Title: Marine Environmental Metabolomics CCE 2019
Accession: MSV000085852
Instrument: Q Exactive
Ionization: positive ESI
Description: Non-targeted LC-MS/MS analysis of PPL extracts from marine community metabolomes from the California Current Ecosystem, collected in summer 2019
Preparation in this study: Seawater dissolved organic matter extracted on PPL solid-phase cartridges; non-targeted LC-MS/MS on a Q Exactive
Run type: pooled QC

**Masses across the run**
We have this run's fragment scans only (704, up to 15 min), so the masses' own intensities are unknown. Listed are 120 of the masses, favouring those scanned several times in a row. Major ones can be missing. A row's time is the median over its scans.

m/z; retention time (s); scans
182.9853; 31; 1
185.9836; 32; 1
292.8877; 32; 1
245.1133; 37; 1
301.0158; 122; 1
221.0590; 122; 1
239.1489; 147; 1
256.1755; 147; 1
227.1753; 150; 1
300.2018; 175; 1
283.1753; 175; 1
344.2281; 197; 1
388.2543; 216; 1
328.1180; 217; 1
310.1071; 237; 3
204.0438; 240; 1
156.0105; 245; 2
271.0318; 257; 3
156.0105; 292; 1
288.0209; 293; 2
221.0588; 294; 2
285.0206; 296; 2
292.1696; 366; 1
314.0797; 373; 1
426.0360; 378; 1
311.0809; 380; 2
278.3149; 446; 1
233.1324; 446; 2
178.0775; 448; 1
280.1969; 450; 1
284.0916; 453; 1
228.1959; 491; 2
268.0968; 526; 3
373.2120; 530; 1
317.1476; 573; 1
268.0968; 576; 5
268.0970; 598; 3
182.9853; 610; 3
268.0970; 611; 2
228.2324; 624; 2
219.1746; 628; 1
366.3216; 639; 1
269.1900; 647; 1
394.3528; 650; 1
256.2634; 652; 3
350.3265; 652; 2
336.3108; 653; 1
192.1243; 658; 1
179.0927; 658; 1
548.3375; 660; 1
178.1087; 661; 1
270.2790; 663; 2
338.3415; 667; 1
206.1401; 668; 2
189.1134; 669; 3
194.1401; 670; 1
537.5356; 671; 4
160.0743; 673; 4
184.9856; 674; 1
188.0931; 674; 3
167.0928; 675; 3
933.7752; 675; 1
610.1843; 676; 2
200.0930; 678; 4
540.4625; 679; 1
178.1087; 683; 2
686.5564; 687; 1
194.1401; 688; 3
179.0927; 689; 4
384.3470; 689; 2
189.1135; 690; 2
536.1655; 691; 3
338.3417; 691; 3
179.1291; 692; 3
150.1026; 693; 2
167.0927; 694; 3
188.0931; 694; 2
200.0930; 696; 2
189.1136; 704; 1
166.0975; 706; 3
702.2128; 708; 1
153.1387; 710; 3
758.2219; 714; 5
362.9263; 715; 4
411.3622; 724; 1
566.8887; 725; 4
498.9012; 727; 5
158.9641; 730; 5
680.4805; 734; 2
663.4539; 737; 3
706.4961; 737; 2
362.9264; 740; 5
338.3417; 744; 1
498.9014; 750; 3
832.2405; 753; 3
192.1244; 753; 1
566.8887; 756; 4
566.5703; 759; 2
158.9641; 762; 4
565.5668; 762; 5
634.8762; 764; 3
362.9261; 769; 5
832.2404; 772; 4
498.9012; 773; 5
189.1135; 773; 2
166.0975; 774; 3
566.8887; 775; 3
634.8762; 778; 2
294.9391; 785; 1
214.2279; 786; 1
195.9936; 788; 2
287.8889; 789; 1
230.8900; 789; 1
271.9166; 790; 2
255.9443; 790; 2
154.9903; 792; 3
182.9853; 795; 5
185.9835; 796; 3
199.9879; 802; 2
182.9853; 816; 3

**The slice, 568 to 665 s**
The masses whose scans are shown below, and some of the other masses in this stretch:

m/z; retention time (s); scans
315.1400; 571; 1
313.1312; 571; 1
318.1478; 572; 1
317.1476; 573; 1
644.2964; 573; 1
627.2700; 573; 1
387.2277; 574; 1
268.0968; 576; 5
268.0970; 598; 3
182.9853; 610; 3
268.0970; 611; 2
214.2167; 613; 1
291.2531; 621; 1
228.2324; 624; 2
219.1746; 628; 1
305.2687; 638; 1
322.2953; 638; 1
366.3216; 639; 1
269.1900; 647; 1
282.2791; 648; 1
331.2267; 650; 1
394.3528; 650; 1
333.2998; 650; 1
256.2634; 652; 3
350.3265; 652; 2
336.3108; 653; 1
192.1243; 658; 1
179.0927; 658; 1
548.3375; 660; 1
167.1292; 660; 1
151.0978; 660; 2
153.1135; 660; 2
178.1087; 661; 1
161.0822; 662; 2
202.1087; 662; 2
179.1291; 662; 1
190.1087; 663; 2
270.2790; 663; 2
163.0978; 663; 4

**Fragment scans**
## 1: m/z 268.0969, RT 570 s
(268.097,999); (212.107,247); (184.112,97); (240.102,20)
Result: Ion formula C16H14NO3+; adduct and structure open. Estimated probability 1.00. Class: Coumarins and derivatives.
Annotated peaks:
184.112: C13H14N+ (loss of C3O3)
212.107: C14H14NO+ (loss of C2O2)
240.102: C15H14NO2+ (loss of CO)
268.097: C16H14NO3+ precursor

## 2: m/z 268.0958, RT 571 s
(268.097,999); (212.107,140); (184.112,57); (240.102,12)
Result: Ion formula C16H14NO3+; adduct and structure open. Estimated probability 1.00. Class: Coumarins and derivatives.
Annotated peaks:
184.112: C13H14N+ (loss of C3O3)
212.107: C14H14NO+ (loss of C2O2)
240.102: C15H14NO2+ (loss of CO)
268.097: C16H14NO3+ precursor

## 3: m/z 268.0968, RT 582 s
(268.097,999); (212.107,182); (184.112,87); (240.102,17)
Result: Ion formula C16H14NO3+; adduct and structure open. Estimated probability 1.00.
Annotated peaks:
184.112: C13H14N+ (loss of C3O3)
212.107: C14H14NO+ (loss of C2O2)
240.102: C15H14NO2+ (loss of CO)
268.097: C16H14NO3+ precursor

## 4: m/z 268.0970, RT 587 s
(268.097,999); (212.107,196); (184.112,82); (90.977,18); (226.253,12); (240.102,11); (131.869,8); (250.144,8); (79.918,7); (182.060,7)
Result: Ion formula C16H14NO3+; adduct and structure open. Estimated probability 1.00. Class: Coumarins and derivatives.
Annotated peaks:
184.112: C13H14N+ (loss of C3O3)
212.107: C14H14NO+ (loss of C2O2)
240.102: C15H14NO2+ (loss of CO)
268.097: C16H14NO3+ precursor

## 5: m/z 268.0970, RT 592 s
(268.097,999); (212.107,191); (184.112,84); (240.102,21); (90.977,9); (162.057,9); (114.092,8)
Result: Ion formula C16H14NO3+; adduct and structure open. Estimated probability 1.00. Class: Coumarins and derivatives.
Annotated peaks:
184.112: C13H14N+ (loss of C3O3)
212.107: C14H14NO+ (loss of C2O2)
240.102: C15H14NO2+ (loss of CO)
268.097: C16H14NO3+ precursor

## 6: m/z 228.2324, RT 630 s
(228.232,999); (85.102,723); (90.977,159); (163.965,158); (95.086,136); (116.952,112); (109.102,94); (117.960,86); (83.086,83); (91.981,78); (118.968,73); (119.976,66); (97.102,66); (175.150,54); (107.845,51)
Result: Ion formula C14H30NO+; adduct and structure open. Estimated probability 0.99.
Annotated peaks:
83.086: C6H11+
85.102: C6H13+
95.086: C7H11+
97.102: C7H13+
109.102: C8H13+
228.232: C14H30NO+ precursor

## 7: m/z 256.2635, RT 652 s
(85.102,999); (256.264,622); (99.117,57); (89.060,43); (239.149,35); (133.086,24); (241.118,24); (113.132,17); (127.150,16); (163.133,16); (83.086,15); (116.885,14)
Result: Ion formula C16H34NO+; adduct and structure open. Estimated probability 0.99.
Annotated peaks:
85.102: C6H13+
99.117: C7H15+
256.264: C16H34NO+ precursor

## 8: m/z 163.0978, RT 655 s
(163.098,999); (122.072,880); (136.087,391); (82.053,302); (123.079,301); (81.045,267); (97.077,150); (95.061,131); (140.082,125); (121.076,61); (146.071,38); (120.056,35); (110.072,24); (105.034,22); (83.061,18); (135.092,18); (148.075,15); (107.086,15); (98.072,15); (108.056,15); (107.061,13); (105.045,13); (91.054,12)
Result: Ion formula C8H11N4+; adduct and structure open. Estimated probability 1.00.
Annotated peaks:
81.045: C4H5N2+ (loss of C4H6N2)
95.061: C5H7N2+ (loss of C3H4N2)
97.077: C5H9N2+ (loss of C3H2N2)
121.076: C7H9N2+ (loss of CH2N2)
122.072: C6H8N3+ (loss of C2H3N)
123.079: C6H9N3+•
136.087: C7H10N3+ (loss of HCN)
146.071: C8H8N3+ (loss of NH3)
163.098: C8H11N4+ precursor

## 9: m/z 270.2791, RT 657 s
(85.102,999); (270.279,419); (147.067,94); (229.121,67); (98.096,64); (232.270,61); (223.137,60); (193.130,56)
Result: Ion formula C17H36NO+; adduct and structure open. Estimated probability 0.98.
Annotated peaks:
85.102: C6H13+
98.096: C6H12N+
270.279: C17H36NO+ precursor

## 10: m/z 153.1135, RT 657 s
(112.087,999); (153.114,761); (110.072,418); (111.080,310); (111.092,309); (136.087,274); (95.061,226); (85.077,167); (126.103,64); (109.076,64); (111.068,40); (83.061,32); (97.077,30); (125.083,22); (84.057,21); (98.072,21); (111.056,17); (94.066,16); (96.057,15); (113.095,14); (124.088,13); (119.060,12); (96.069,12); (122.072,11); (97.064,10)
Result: Ion formula C7H13N4+; adduct and structure open. Estimated probability 1.00.
Annotated peaks:
85.077: C4H9N2+ (loss of C3H4N2)
95.061: C5H7N2+ (loss of C2H6N2)
109.076: C6H9N2+ (loss of CH4N2)
110.072: C5H8N3+ (loss of C2H5N)
111.092: C6H11N2+ (loss of CH2N2)
112.087: C5H10N3+ (loss of C2H3N)
126.103: C6H12N3+ (loss of HCN)
136.087: C7H10N3+ (loss of NH3)
153.114: C7H13N4+ precursor

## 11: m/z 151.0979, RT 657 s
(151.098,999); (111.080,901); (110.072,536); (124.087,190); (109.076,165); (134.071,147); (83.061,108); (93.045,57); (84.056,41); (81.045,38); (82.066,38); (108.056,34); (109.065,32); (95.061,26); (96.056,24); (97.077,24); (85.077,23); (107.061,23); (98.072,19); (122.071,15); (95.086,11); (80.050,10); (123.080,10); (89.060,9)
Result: Ion formula C7H11N4+; adduct and structure open. Estimated probability 0.99.
Annotated peaks:
81.045: C4H5N2+ (loss of C3H6N2)
82.066: C5H8N+ (loss of C2H3N3)
83.061: C4H7N2+ (loss of C3H4N2)
84.056: C3H6N3+ (loss of C4H5N)
93.045: C5H5N2+ (loss of C2H6N2)
109.076: C6H9N2+ (loss of CH2N2)
110.072: C5H8N3+ (loss of C2H3N)
124.087: C6H10N3+ (loss of HCN)
134.071: C7H8N3+ (loss of NH3)
151.098: C7H11N4+ precursor

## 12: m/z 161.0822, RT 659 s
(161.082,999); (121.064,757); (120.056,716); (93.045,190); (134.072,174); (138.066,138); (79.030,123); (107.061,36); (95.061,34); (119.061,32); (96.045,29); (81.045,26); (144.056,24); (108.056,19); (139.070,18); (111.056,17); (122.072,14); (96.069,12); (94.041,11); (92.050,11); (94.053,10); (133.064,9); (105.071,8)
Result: Ion formula C8H9N4+; adduct and structure open. Estimated probability 1.00.
Annotated peaks:
79.030: C4H3N2+ (loss of C4H6N2)
93.045: C5H5N2+ (loss of C3H4N2)
95.061: C5H7N2+ (loss of C3H2N2)
107.061: C6H7N2+ (loss of C2H2N2)
119.061: C7H7N2+ (loss of CH2N2)
120.056: C6H6N3+ (loss of C2H3N)
121.064: C6H7N3+•
134.072: C7H8N3+ (loss of HCN)
161.082: C8H9N4+ precursor

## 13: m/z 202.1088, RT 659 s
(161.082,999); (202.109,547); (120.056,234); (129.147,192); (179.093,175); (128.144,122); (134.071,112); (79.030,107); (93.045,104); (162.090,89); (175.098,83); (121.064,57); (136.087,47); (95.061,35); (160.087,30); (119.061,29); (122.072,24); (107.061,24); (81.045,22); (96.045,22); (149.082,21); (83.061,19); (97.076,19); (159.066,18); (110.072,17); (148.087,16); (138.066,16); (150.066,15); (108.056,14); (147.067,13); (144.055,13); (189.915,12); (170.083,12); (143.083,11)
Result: Ion formula C10H12N5+; adduct and structure open. Estimated probability 0.99.
Annotated peaks:
79.030: C4H3N2+
93.045: C5H5N2+
120.056: C6H6N3+ (loss of C4H6N2)
134.071: C7H8N3+ (loss of C3H4N2)
136.087: C7H10N3+ (loss of C3H2N2)
161.082: C8H9N4+ (loss of C2H3N)
175.098: C9H11N4+ (loss of HCN)
202.109: C10H12N5+ precursor

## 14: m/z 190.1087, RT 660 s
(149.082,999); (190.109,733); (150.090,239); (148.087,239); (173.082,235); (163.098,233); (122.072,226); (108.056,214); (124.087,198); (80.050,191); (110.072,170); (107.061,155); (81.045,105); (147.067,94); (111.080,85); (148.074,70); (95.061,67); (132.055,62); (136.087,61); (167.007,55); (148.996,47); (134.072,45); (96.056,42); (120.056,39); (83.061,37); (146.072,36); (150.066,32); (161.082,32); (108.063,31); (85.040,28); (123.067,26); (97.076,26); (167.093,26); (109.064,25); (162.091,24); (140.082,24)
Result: Ion formula C9H12N5+; adduct and structure open. Estimated probability 0.99.
Annotated peaks:
80.050: C5H6N+
81.045: C4H5N2+
95.061: C5H7N2+ (loss of C4H5N3)
96.056: C4H6N3+ (loss of C5H6N2)
107.061: C6H7N2+ (loss of C3H5N3)
108.056: C5H6N3+ (loss of C4H6N2)
110.072: C5H8N3+ (loss of C4H4N2)
122.072: C6H8N3+ (loss of C3H4N2)
124.087: C6H10N3+ (loss of C3H2N2)
132.055: C7H6N3+ (loss of C2H6N2)
134.072: C7H8N3+ (loss of C2H4N2)
136.087: C7H10N3+ (loss of C2H2N2)
147.067: C7H7N4+ (loss of C2H5N)
148.087: C8H10N3+ (loss of CH2N2)
149.082: C7H9N4+ (loss of C2H3N)
150.090: C7H10N4+•
163.098: C8H11N4+ (loss of HCN)
173.082: C9H9N4+ (loss of NH3)
190.109: C9H12N5+ precursor

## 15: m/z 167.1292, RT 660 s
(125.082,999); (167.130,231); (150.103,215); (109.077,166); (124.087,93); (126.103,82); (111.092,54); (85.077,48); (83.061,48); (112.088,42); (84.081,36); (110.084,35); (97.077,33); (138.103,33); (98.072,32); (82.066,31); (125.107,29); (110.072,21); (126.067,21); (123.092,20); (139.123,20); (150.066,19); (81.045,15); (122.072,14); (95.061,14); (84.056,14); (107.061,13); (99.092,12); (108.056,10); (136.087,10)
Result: Ion C8H15N4+, likely [M+H]+ of C8H14N4; structure open. Estimated probability 0.89.
Annotated peaks:
83.061: C4H7N2+ (loss of C4H8N2)
85.077: C4H9N2+ (loss of C4H6N2)
109.077: C6H9N2+ (loss of C2H6N2)
111.092: C6H11N2+ (loss of C2H4N2)
112.088: C5H10N3+ (loss of C3H5N)
124.087: C6H10N3+ (loss of C2H5N)
125.082: C5H9N4+ (loss of C3H6)
126.103: C6H12N3+ (loss of C2H3N)
150.103: C8H12N3+ (loss of NH3)
167.130: C8H15N4+ precursor

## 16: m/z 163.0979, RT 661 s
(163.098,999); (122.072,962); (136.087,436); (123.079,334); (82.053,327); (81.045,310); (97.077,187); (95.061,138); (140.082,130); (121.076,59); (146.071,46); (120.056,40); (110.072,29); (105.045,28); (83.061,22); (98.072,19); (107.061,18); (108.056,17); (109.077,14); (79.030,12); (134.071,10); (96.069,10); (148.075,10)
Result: Ion formula C8H11N4+; adduct and structure open. Estimated probability 1.00.
Annotated peaks:
81.045: C4H5N2+ (loss of C4H6N2)
95.061: C5H7N2+ (loss of C3H4N2)
97.077: C5H9N2+ (loss of C3H2N2)
120.056: C6H6N3+ (loss of C2H5N)
121.076: C7H9N2+ (loss of CH2N2)
122.072: C6H8N3+ (loss of C2H3N)
123.079: C6H9N3+•
136.087: C7H10N3+ (loss of HCN)
146.071: C8H8N3+ (loss of NH3)
163.098: C8H11N4+ precursor

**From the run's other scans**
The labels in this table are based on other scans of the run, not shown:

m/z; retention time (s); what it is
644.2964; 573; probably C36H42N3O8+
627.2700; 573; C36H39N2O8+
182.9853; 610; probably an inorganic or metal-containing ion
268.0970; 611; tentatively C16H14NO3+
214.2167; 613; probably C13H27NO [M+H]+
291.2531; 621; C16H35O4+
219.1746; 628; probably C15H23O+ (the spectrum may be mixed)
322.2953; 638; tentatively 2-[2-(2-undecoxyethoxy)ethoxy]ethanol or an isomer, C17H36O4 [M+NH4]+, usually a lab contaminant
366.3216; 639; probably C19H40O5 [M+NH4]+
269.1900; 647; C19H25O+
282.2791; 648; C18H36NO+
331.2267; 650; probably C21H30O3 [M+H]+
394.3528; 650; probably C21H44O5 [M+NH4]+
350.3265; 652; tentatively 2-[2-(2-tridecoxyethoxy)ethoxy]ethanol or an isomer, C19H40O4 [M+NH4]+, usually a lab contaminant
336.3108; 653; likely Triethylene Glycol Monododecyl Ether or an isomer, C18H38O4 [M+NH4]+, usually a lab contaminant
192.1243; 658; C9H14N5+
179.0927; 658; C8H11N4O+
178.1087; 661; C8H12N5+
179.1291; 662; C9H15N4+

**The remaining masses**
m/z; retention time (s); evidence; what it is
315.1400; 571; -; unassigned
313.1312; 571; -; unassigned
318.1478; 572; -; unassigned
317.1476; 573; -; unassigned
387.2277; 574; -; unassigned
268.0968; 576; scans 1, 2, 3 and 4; C16H14NO3+
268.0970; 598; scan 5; C16H14NO3+
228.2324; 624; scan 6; C14H30NO+
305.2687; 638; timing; probably [M+H]+ of the molecule that gives 322.2953 (tentatively 2-[2-(2-undecoxyethoxy)ethoxy]ethanol or an isomer), usually a lab contaminant
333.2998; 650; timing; probably [M+H]+ of the molecule that gives 350.3265 (tentatively 2-[2-(2-tridecoxyethoxy)ethoxy]ethanol or an isomer), usually a lab contaminant
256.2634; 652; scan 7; C16H34NO+
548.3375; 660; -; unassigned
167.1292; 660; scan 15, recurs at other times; probably C8H14N4 [M+H]+ (perhaps background, or a peak's tail)
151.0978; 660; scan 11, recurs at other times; C7H11N4+ (perhaps background, or a peak's tail)
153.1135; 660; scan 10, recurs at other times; C7H13N4+ (perhaps background, or a peak's tail)
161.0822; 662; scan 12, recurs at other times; C8H9N4+ (perhaps background, or a peak's tail)
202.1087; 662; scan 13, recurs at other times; C10H12N5+ (perhaps background, or a peak's tail)
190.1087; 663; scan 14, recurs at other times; C9H12N5+ (perhaps background, or a peak's tail)
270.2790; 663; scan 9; C17H36NO+
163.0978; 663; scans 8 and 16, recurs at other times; C8H11N4+ (perhaps background, or a peak's tail)

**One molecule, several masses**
- At 638 s, 2 masses probably come from one molecule, tentatively 2-[2-(2-undecoxyethoxy)ethoxy]ethanol or an isomer (C17H36O4), usually a lab contaminant: 322.2953 [M+NH4]+ and 305.2687 [M+H]+.
- At 652 s, 2 masses probably come from one molecule, tentatively 2-[2-(2-tridecoxyethoxy)ethoxy]ethanol or an isomer (C19H40O4), usually a lab contaminant: 350.3265 [M+NH4]+ and 333.2998 [M+H]+.